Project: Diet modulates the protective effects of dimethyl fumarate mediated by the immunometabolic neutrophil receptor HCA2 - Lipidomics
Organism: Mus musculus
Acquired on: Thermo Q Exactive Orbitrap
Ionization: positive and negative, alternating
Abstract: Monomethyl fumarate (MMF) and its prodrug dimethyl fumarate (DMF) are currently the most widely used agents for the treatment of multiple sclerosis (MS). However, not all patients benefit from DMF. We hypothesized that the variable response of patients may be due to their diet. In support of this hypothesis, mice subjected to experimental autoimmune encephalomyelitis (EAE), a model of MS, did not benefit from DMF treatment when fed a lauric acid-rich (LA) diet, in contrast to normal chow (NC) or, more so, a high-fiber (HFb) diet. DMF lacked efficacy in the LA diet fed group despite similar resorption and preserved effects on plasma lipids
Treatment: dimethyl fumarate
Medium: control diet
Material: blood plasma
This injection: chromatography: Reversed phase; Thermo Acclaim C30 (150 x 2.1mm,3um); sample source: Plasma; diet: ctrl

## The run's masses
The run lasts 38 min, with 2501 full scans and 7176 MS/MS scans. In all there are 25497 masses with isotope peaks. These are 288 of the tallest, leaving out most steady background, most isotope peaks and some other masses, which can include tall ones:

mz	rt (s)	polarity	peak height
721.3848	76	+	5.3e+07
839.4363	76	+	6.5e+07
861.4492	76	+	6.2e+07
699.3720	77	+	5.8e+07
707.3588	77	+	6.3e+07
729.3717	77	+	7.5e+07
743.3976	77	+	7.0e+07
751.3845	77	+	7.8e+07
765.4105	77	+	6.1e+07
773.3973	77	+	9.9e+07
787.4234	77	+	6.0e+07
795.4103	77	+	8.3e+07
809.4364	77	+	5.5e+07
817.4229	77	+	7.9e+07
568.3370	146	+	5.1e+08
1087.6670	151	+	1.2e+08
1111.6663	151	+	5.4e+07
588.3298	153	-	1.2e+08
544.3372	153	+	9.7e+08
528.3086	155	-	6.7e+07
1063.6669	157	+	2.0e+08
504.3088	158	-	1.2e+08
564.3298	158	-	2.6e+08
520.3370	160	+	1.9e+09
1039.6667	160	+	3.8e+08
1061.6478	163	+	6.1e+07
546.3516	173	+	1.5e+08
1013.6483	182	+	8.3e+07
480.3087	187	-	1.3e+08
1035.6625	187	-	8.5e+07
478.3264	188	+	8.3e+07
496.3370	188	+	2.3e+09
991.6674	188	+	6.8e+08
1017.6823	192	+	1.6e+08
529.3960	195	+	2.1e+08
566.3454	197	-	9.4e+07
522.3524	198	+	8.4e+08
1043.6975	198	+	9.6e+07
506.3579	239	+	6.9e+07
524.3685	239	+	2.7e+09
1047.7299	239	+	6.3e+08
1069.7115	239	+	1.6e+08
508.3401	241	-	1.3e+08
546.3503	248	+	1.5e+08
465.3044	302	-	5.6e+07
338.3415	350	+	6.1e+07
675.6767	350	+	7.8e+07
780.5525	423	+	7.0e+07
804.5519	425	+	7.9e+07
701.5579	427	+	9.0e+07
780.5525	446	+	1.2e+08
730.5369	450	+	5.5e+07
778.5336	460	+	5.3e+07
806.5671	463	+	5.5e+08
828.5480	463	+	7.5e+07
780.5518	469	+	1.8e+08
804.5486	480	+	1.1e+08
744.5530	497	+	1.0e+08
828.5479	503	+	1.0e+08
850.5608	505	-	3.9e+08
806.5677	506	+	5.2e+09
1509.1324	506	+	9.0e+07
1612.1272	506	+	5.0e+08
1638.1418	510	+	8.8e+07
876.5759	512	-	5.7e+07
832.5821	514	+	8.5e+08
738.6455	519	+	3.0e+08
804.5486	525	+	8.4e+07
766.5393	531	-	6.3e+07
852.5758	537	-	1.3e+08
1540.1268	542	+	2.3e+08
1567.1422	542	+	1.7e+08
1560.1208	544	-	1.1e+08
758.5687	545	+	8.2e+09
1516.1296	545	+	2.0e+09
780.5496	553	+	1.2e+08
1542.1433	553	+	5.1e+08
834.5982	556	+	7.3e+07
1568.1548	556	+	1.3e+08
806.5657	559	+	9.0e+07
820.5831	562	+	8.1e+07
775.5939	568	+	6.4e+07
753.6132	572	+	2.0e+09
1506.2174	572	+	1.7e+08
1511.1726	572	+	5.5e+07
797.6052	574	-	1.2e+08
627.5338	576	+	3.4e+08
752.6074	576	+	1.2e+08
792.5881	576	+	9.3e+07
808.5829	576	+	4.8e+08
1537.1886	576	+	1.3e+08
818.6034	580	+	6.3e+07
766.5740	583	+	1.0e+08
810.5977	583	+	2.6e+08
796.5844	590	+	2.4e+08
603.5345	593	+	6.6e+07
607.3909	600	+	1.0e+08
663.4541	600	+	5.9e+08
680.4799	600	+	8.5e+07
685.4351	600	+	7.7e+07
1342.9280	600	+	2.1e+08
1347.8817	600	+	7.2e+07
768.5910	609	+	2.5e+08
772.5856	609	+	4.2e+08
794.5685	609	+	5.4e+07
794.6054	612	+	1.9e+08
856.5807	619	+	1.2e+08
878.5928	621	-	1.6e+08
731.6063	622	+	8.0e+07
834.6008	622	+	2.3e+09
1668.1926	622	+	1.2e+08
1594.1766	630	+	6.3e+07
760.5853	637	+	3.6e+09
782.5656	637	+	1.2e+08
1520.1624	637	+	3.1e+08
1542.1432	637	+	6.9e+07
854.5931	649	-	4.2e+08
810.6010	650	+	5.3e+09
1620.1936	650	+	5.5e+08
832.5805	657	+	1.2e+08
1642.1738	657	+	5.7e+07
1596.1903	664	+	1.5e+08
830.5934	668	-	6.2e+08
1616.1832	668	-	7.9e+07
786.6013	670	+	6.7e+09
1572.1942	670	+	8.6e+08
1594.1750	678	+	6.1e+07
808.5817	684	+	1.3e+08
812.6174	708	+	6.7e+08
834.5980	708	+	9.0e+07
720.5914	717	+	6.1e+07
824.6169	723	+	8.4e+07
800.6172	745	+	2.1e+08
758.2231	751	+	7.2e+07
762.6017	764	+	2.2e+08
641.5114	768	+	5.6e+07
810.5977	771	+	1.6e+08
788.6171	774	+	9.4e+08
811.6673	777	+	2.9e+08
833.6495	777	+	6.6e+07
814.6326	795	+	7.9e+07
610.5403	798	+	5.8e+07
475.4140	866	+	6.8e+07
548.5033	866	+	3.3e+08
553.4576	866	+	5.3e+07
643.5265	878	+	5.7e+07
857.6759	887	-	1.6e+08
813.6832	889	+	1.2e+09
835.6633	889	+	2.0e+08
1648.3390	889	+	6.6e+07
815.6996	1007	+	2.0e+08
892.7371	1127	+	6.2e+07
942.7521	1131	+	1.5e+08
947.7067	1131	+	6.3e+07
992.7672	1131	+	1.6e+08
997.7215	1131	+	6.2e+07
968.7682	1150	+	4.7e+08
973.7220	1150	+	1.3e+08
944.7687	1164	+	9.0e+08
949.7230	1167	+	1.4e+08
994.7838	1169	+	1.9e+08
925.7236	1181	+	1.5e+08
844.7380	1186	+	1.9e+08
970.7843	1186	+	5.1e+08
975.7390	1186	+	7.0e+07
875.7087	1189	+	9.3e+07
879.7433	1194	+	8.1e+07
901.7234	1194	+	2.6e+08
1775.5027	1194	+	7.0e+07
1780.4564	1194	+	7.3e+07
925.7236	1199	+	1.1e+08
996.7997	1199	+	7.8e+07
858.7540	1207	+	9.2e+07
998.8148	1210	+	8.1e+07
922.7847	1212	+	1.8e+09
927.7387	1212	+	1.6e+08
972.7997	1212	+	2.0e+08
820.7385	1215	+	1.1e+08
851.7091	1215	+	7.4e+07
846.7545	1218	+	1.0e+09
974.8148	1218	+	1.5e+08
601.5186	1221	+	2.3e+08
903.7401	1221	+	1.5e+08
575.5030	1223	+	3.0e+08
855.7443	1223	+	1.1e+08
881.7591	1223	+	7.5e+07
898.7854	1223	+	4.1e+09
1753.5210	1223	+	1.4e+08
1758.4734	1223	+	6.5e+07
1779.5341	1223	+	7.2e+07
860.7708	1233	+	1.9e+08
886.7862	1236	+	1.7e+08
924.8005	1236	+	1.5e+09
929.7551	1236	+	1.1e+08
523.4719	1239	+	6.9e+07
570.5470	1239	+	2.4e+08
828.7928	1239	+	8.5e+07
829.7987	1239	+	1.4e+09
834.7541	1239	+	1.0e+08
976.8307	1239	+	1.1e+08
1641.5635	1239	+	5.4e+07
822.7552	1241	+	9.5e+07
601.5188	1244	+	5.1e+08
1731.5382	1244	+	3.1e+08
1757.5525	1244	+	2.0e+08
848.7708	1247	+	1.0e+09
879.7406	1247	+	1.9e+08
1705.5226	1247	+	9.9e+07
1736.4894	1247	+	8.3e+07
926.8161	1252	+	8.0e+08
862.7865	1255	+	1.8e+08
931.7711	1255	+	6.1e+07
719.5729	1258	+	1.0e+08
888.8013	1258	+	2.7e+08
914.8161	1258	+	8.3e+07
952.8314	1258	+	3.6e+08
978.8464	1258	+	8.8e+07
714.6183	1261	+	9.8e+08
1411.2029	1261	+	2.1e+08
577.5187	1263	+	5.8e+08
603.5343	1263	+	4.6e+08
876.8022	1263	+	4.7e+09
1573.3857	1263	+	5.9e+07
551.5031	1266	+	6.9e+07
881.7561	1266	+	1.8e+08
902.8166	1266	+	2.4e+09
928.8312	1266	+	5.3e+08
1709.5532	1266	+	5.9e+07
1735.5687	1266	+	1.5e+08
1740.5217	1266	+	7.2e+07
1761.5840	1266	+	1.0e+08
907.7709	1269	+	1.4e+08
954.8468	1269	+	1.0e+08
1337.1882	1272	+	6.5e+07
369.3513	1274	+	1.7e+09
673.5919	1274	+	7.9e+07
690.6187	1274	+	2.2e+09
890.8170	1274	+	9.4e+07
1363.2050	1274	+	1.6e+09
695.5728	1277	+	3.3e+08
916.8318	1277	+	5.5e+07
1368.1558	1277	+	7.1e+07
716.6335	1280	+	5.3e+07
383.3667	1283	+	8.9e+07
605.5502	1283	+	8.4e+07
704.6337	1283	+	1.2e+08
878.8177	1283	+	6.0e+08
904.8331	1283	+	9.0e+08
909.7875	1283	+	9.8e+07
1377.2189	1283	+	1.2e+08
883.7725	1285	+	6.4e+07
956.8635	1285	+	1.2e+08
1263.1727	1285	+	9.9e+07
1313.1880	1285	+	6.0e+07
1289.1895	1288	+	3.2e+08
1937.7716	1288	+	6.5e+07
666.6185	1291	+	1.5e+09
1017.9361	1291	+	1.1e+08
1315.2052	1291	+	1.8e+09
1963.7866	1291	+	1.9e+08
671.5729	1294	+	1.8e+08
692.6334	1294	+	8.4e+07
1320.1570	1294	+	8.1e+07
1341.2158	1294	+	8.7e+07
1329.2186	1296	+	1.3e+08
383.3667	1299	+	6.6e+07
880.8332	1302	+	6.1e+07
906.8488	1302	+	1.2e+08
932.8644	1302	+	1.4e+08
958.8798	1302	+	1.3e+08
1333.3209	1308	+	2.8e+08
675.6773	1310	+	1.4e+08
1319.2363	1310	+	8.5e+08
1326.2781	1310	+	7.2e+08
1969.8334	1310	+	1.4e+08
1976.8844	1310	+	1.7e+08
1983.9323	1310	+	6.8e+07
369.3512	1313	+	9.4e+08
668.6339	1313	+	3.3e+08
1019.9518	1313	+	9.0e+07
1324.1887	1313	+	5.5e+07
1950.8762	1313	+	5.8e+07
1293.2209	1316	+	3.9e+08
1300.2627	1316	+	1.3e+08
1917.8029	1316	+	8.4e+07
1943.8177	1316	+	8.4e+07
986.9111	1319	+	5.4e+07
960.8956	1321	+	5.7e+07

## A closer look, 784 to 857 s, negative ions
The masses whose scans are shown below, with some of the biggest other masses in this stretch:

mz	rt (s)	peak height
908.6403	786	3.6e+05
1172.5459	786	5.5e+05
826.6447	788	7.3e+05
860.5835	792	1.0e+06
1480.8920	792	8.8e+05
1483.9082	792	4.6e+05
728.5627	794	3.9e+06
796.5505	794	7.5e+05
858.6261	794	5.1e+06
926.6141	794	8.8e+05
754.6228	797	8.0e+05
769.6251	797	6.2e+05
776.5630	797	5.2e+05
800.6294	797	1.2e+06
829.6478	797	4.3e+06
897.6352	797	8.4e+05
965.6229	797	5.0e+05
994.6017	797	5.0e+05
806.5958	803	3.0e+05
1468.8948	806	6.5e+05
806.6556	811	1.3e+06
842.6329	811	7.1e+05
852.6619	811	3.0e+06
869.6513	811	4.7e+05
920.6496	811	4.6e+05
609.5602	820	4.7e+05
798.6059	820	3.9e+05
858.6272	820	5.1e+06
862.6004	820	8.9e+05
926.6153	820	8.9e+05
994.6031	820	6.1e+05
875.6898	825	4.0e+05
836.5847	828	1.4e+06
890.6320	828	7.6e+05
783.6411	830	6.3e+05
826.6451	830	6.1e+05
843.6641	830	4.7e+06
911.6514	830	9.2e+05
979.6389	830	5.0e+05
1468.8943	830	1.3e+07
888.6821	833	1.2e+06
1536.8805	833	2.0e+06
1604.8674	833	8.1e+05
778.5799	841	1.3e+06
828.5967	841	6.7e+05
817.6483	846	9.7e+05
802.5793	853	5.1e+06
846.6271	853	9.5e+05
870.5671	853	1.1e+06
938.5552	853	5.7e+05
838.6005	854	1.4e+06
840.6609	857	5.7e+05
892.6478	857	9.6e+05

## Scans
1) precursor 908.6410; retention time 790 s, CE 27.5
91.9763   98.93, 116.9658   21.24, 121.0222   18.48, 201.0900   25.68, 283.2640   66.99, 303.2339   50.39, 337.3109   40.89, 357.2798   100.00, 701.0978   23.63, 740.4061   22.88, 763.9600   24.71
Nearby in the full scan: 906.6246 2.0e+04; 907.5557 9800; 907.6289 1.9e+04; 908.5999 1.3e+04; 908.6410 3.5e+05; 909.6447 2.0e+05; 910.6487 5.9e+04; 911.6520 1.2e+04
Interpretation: Probably PC 42:5, C50H90NO8P, as [M+HCOO]-. (p = 0.77).
Annotated peaks:
  357.2798: C24H37O2-
  337.3109: C22H41O2-
  303.2339: C20H31O2-
  283.2640: C18H35O2-
  201.0900: C6H18O5P-

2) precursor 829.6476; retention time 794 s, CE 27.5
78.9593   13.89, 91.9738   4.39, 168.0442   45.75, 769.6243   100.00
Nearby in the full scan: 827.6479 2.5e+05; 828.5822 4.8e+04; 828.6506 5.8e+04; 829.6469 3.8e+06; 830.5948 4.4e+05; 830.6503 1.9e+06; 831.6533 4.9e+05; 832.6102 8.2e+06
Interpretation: Level 3: SM 40:2;O2 | C45H89N2O6P | [M+HCOO]-.
Annotated peaks:
  769.6243: C44H86N2O6P-
  168.0442: C4H11NO4P-
  78.9593: O3P-

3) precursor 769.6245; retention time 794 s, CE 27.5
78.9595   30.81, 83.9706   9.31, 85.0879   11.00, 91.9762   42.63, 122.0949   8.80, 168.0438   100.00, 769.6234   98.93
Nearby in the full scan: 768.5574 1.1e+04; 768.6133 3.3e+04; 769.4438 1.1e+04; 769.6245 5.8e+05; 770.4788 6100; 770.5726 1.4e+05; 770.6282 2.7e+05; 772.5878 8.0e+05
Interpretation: Comes out with scan 2, which has this ion among its fragments, so it may be a piece broken off in the ion source. Going by this scan only: Tentatively the lipid SM 39:2;O2 (C44H87N2O6P, [M-H]-). (p = 0.63).
Annotated peaks:
  769.6234: C44H86N2O6P- (precursor)
  168.0438: C4H11NO4P-
  78.9595: O3P-

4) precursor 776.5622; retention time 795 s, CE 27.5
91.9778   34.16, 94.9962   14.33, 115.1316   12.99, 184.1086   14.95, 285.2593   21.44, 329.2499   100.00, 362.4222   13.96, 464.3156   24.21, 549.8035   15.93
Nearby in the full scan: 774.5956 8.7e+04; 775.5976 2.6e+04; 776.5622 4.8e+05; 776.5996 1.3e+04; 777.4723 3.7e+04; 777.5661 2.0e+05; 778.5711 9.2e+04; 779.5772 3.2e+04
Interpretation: C45H79NO7P-; most likely C45H80NO7P as [M-H]-. No structure assigned. (p = 0.85).
Annotated peaks:
  464.3156: C23H47NO6P-
  329.2499: C22H33O2-
  285.2593: C21H33-

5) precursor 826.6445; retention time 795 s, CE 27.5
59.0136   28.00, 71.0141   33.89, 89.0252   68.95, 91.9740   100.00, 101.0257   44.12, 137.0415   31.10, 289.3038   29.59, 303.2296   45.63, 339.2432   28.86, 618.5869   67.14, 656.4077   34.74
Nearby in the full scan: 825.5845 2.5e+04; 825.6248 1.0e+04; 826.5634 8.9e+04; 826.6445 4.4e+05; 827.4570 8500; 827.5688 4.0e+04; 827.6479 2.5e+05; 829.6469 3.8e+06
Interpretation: Ion formula probably C47H88NO10-. Another ion of the same compound would help confirm this. (p = 0.81).
Annotated peaks:
  618.5869: C40H76NO3-
  101.0257: C4H5O3-
  89.0252: C3H5O3-
  71.0141: C3H3O2-
  59.0136: C2H3O2-

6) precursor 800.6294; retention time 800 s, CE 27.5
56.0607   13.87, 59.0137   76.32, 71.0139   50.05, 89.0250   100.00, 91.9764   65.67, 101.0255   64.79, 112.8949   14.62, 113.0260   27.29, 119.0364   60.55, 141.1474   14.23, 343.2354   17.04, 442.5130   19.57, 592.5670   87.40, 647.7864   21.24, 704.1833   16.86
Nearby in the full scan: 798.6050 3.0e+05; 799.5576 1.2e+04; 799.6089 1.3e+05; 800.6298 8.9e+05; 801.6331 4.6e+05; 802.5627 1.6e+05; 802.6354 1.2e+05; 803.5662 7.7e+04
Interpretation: Ion formula probably C45H86NO10-. (p = 0.62).
Annotated peaks:
  592.5670: C38H74NO3-
  119.0364: C4H7O4-
  113.0260: C5H5O3-
  101.0255: C4H5O3-
  89.0250: C3H5O3-
  71.0139: C3H3O2-
  59.0137: C2H3O2-

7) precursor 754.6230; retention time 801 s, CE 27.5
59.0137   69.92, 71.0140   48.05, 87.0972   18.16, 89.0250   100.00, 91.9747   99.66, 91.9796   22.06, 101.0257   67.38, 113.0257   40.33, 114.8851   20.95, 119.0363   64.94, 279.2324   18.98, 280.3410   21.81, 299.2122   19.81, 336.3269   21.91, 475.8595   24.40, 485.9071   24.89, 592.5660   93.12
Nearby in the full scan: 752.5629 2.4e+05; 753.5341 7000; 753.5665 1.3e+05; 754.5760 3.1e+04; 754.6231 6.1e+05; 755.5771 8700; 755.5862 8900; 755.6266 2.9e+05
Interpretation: Lipid HexCer 38:1;O2 (C44H85NO8, [M-H]-); chains and positions are not fixed. (p = 0.97).
Annotated peaks:
  592.5660: C38H74NO3-
  336.3269: C22H42NO-
  279.2324: C18H31O2-
  119.0363: C4H7O4-
  113.0257: C5H5O3-
  101.0257: C4H5O3-
  89.0250: C3H5O3-
  71.0140: C3H3O2-
  59.0137: C2H3O2-

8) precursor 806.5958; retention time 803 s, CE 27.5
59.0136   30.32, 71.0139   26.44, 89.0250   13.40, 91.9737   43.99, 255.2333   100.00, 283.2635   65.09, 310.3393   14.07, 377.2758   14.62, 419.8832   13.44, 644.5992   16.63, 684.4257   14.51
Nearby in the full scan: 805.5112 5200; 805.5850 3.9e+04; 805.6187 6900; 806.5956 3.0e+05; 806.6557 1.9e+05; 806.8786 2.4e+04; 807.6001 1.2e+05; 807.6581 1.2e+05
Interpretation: By mass alone: 89.0250 C3H5O3-, 71.0139 C3H3O2-, 59.0136 C2H3O2-. Formula: undetermined. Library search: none.

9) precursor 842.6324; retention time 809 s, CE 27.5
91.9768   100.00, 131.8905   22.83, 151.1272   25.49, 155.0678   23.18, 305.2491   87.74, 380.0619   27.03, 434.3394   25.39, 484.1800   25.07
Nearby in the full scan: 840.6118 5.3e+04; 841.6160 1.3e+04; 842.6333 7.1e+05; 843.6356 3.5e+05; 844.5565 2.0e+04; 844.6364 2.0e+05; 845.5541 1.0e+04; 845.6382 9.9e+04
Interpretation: Ion formula probably C48H89ClNO8-. Another ion of the same compound would help confirm this. Some main peaks are unassigned, so the spectrum may be mixed.

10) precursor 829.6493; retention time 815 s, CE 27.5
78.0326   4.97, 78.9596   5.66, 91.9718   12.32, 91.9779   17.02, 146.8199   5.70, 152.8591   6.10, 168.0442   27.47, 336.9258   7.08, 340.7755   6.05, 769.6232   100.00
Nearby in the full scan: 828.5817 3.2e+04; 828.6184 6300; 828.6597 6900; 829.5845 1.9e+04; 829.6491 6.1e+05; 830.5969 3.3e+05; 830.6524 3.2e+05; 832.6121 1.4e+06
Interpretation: Probably SM 40:2;O2, C45H89N2O6P, as [M+HCOO]-. (p = 0.87).
Annotated peaks:
  769.6232: C44H86N2O6P-
  168.0442: C4H11NO4P-
  78.9596: O3P-

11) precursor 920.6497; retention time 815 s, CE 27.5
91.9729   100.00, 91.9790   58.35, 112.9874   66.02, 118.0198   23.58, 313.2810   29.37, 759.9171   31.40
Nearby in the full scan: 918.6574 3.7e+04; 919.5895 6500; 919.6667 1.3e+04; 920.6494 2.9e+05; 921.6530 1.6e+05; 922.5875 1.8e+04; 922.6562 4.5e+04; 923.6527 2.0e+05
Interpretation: Appears at about the same time as scan 9, and together they fit one molecule, C48H89NO8, as [M+Cl]- there and [M+CF3COO]- here. The ion is then C50H89F3NO10-.

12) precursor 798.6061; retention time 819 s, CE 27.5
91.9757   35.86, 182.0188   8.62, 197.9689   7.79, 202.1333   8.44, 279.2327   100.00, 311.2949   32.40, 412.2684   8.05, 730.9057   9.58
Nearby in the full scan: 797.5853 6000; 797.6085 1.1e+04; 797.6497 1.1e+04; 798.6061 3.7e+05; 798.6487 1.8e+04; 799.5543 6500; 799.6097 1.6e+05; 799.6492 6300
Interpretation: C45H85NO8P-; most likely C45H86NO8P as [M-H]-. No structure assigned. (p = 0.88). Class: Glycerophospholipids. A better scan would help confirm this.
Ranked candidates for C45H86NO8P [M-H]-:
  CCCCCC=CCC=CCCCCCCCCCC(=O)OCC(COP(=O)(O)OCCN(C)C)OC(=O)CCCCCCCCCCCCCCCCC 0.21
  CCCCCC=CCC=CCCCCCCCCCC(=O)OC(COC(=O)CCCCCCCCCCCCCCCCC)COP(=O)(O)OCCN(C)C 0.16
  none of these 0.63
Annotated peaks:
  311.2949: C20H39O2-
  279.2327: C18H31O2-

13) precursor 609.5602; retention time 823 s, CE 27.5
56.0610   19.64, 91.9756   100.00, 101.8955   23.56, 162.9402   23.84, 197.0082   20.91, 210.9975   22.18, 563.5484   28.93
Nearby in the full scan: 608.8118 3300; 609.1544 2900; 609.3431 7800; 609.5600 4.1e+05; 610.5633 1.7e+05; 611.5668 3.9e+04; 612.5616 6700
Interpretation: Reads as inorganic or metal-containing ion. (p = 0.65)

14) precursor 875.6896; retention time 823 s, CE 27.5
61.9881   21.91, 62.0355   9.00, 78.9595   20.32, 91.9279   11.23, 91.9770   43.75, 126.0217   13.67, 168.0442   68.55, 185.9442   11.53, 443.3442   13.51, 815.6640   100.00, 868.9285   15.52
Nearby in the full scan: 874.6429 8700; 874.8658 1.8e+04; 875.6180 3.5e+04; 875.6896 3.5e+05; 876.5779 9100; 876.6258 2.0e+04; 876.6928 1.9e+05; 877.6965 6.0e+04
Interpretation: Ion formula probably C48H96N2O9P-. A better scan would help confirm this. (p = 0.83).
Annotated peaks:
  815.6640: C46H92N2O7P-
  185.9442: CHNO8P-
  168.0442: C4H11NO4P-
  78.9595: O3P-

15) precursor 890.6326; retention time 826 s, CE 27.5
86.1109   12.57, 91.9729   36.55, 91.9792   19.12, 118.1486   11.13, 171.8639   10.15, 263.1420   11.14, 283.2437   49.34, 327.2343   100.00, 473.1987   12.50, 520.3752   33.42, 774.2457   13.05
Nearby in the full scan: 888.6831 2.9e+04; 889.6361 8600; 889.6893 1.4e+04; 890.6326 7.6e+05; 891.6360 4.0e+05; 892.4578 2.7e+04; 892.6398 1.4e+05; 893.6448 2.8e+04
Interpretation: Tentatively the lipid PC O-42:7 (C50H88NO7P, [M+HCOO]-). A better scan would help confirm this. (p = 0.62).
Annotated peaks:
  520.3752: C27H55NO6P-
  283.2437: C21H31-
  263.1420: C12H24O4P-

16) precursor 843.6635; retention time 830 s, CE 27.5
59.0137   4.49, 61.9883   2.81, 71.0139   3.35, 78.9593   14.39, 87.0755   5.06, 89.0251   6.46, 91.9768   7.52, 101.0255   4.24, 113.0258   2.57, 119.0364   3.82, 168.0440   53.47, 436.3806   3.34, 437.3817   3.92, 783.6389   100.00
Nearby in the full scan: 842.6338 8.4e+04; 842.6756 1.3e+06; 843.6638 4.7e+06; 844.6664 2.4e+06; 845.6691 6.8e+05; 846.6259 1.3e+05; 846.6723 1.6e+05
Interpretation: sphingomyelin; SM 41:2;O2; C46H91N2O6P; [M+HCOO]-.
Annotated peaks:
  783.6389: C45H88N2O6P-
  168.0440: C4H11NO4P-
  101.0255: C4H5O3-
  89.0251: C3H5O3-
  78.9593: O3P-
  59.0137: C2H3O2-

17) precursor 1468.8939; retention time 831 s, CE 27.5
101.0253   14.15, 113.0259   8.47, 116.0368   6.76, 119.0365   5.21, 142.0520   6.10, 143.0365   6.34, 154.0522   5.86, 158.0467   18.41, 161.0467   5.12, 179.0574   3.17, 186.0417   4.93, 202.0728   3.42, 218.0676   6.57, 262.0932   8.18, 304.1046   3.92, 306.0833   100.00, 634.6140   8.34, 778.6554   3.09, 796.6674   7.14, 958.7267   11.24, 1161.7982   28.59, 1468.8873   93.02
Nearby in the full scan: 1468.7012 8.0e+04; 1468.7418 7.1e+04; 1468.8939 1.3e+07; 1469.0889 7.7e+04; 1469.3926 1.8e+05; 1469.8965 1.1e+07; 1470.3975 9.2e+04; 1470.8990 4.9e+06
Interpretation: By mass alone: 142.0520 C6H8NO3-, 113.0259 C5H5O3-, 101.0253 C4H5O3-. Formula: undetermined. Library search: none.

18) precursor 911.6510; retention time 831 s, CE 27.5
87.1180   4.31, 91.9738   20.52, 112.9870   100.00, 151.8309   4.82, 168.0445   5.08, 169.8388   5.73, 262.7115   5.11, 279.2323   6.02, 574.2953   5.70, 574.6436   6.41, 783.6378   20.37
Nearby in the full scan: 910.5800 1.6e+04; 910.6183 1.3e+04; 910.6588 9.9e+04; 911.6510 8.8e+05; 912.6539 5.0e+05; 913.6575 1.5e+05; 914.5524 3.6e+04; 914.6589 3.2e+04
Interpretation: Elutes with scan 16, and together they fit one molecule, C46H91N2O6P, as [M+HCOO]- there and [M+HCOO+HCOONa]- here. The ion is then C48H93N2NaO10P-.
Annotated peaks:
  112.9870: C2H2NaO4-
  87.1180: C6H15-

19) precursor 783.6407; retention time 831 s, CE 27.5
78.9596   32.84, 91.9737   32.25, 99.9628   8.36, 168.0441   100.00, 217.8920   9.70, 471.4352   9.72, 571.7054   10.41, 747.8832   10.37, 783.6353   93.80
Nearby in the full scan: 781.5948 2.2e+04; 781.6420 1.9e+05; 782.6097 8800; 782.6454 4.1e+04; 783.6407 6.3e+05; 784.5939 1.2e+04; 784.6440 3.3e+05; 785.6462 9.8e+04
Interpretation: Elutes with scan 16, which has this ion among its fragments, so it may be a piece formed before the scan. Going by this scan only: Ion formula probably C45H88N2O6P-. Another ion of the same compound would help confirm this. (p = 0.65).
Annotated peaks:
  783.6353: C45H88N2O6P- (precursor)
  168.0441: C4H11NO4P-
  78.9596: O3P-

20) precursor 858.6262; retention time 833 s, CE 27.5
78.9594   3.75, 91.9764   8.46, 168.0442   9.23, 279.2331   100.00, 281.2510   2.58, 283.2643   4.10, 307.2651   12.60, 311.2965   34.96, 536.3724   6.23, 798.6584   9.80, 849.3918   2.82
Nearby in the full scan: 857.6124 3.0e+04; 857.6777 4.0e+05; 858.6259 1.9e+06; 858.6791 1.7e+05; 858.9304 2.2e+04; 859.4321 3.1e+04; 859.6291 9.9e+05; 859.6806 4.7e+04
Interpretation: C47H89NO10P-; most likely C46H88NO8P as [M+HCOO]-. No structure assigned. A better scan would help confirm this. (p = 0.90).
Annotated peaks:
  536.3724: C27H55NO7P-
  311.2965: C20H39O2-
  307.2651: C20H35O2-
  283.2643: C18H35O2-
  279.2331: C18H31O2-
  168.0442: C4H11NO4P-

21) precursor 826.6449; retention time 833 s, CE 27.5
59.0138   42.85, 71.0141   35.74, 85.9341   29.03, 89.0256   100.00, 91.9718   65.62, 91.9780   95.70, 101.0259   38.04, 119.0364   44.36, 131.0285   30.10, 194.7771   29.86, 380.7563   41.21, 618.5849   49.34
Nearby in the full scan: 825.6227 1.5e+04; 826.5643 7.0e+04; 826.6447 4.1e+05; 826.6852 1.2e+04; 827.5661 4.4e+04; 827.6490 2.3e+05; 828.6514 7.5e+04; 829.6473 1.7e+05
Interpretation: Ion formula probably C47H88NO10-. Another ion of the same compound would help confirm this. (p = 0.76).
Annotated peaks:
  618.5849: C40H76NO3-
  119.0364: C4H7O4-
  101.0259: C4H5O3-
  89.0256: C3H5O3-
  71.0141: C3H3O2-
  59.0138: C2H3O2-

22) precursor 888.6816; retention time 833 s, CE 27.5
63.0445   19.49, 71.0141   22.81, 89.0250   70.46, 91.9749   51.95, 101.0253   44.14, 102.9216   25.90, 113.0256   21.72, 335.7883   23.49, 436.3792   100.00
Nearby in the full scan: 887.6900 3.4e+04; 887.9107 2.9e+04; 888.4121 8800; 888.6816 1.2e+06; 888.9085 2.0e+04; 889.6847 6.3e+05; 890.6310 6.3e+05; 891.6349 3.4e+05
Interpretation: By mass alone: 113.0256 C5H5O3-, 101.0253 C4H5O3-, 89.0250 C3H5O3-, 71.0141 C3H3O2-, 63.0445 C2H7O2-. Formula: undetermined. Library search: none.

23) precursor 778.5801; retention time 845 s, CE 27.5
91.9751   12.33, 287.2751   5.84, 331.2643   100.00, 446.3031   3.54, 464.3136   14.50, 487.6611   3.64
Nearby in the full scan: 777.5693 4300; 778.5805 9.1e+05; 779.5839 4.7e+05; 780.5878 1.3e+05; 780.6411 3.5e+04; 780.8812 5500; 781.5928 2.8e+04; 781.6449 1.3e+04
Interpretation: Lipid PE O-40:5 (C45H82NO7P, [M-H]-); chains and positions are not fixed. (p = 0.97).
Annotated peaks:
  464.3136: C23H47NO6P-
  331.2643: C22H35O2-
  287.2751: C21H35-

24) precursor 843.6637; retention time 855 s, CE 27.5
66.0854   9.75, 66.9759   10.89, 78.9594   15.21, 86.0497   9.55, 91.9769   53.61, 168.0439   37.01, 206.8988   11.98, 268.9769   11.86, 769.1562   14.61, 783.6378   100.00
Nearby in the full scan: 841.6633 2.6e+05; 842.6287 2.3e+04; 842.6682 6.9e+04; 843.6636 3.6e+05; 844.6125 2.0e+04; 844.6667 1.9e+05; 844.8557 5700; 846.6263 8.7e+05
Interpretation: SM 41:2;O2, C46H91N2O6P, [M+HCOO]-; sphingomyelin by its class-specific fragments.
Annotated peaks:
  783.6378: C45H88N2O6P-
  168.0439: C4H11NO4P-
  78.9594: O3P-

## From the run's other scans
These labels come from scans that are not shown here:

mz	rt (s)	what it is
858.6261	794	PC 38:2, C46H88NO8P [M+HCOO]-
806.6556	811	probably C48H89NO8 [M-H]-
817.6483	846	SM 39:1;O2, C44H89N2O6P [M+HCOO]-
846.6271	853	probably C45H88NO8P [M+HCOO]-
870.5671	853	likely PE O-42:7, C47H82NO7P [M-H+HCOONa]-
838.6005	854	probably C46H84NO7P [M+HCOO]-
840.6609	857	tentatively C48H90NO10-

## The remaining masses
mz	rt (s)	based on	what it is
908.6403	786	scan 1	likely PC 42:5, C50H90NO8P [M+HCOO]-
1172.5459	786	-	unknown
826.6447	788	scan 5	tentatively C47H88NO10-
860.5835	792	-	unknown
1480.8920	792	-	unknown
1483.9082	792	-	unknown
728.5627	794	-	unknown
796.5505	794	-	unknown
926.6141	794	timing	probably [M+HCOO+HCOONa]- of the molecule that gives 858.6261 (PC 38:2)
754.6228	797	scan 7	HexCer 38:1;O2, C44H85NO8 [M-H]-
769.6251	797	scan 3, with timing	tentatively SM 39:2;O2, C44H87N2O6P [M-H]-, though it may just be an in-source fragment of the molecule that gives 829.6478 (SM 40:2;O2)
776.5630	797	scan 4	probably C45H80NO7P [M-H]-
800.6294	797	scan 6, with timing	probably [M+HCOO]- of the molecule that gives 754.6228 (HexCer 38:1;O2)
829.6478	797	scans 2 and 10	SM 40:2;O2, C45H89N2O6P [M+HCOO]-
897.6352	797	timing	probably [M+HCOO+HCOONa]- of the molecule that gives 829.6478 (SM 40:2;O2)
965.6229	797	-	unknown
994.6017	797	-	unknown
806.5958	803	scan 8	unknown
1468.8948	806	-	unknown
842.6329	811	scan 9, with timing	probably [M+Cl]- of the molecule that gives 806.6556 (C48H89NO8)
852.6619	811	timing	probably [M+HCOO]- of the molecule that gives 806.6556 (C48H89NO8)
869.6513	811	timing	probably [M+NO3]- of the molecule that gives 806.6556 (C48H89NO8)
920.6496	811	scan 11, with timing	probably [M+CF3COO]- of the molecule that gives 806.6556 (C48H89NO8)
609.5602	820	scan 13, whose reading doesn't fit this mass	unknown
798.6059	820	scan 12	probably C45H86NO8P [M-H]-
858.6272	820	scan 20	probably C46H88NO8P [M+HCOO]-
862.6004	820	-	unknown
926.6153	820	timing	probably [M+HCOO+HCOONa]- of the molecule that gives 858.6272 (C46H88NO8P)
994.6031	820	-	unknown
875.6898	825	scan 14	tentatively C48H96N2O9P-
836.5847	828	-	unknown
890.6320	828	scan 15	tentatively PC O-42:7, C50H88NO7P [M+HCOO]-
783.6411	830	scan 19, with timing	C45H88N2O6P-, probably an in-source fragment of the molecule that gives 843.6641 (SM 41:2;O2)
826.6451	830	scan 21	tentatively C47H88NO10-
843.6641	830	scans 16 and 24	SM 41:2;O2, C46H91N2O6P [M+HCOO]-
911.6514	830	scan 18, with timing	probably [M+HCOO+HCOONa]- of the molecule that gives 843.6641 (SM 41:2;O2)
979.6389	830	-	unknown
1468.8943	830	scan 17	unknown
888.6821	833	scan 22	unknown
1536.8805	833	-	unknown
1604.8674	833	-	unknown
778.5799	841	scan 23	PE O-40:5, C45H82NO7P [M-H]-
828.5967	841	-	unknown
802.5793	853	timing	probably [M-H]- of the molecule that gives 870.5671 (likely PE O-42:7)
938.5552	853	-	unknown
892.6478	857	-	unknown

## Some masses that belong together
- At 794 s, 2 masses probably come from one molecule, PC 38:2 (C46H88NO8P): 858.6261 [M+HCOO]- and 926.6141 [M+HCOO+HCOONa]-.
- At 797 s, 2 masses probably come from one molecule, SM 40:2;O2 (C45H89N2O6P): 829.6478 [M+HCOO]- and 897.6352 [M+HCOO+HCOONa]-.
- At 797 s, 2 masses probably come from one molecule, HexCer 38:1;O2 (C44H85NO8): 754.6228 [M-H]- and 800.6294 [M+HCOO]-.
- At 811 s, 5 masses probably come from one molecule, C48H89NO8: 806.6556 [M-H]-, 852.6619 [M+HCOO]-, 842.6329 [M+Cl]-, 869.6513 [M+NO3]- and 920.6496 [M+CF3COO]-.
- At 820 s, 2 masses probably come from one molecule, C46H88NO8P: 858.6272 [M+HCOO]- and 926.6153 [M+HCOO+HCOONa]-.
- At 830 s, 3 masses probably come from one molecule, SM 41:2;O2 (C46H91N2O6P): 843.6641 [M+HCOO]-, 911.6514 [M+HCOO+HCOONa]- and 783.6411 fragment.
- At 853 s, 2 masses probably come from one molecule, likely PE O-42:7 (C47H82NO7P): 870.5671 [M-H+HCOONa]- and 802.5793 [M-H]-.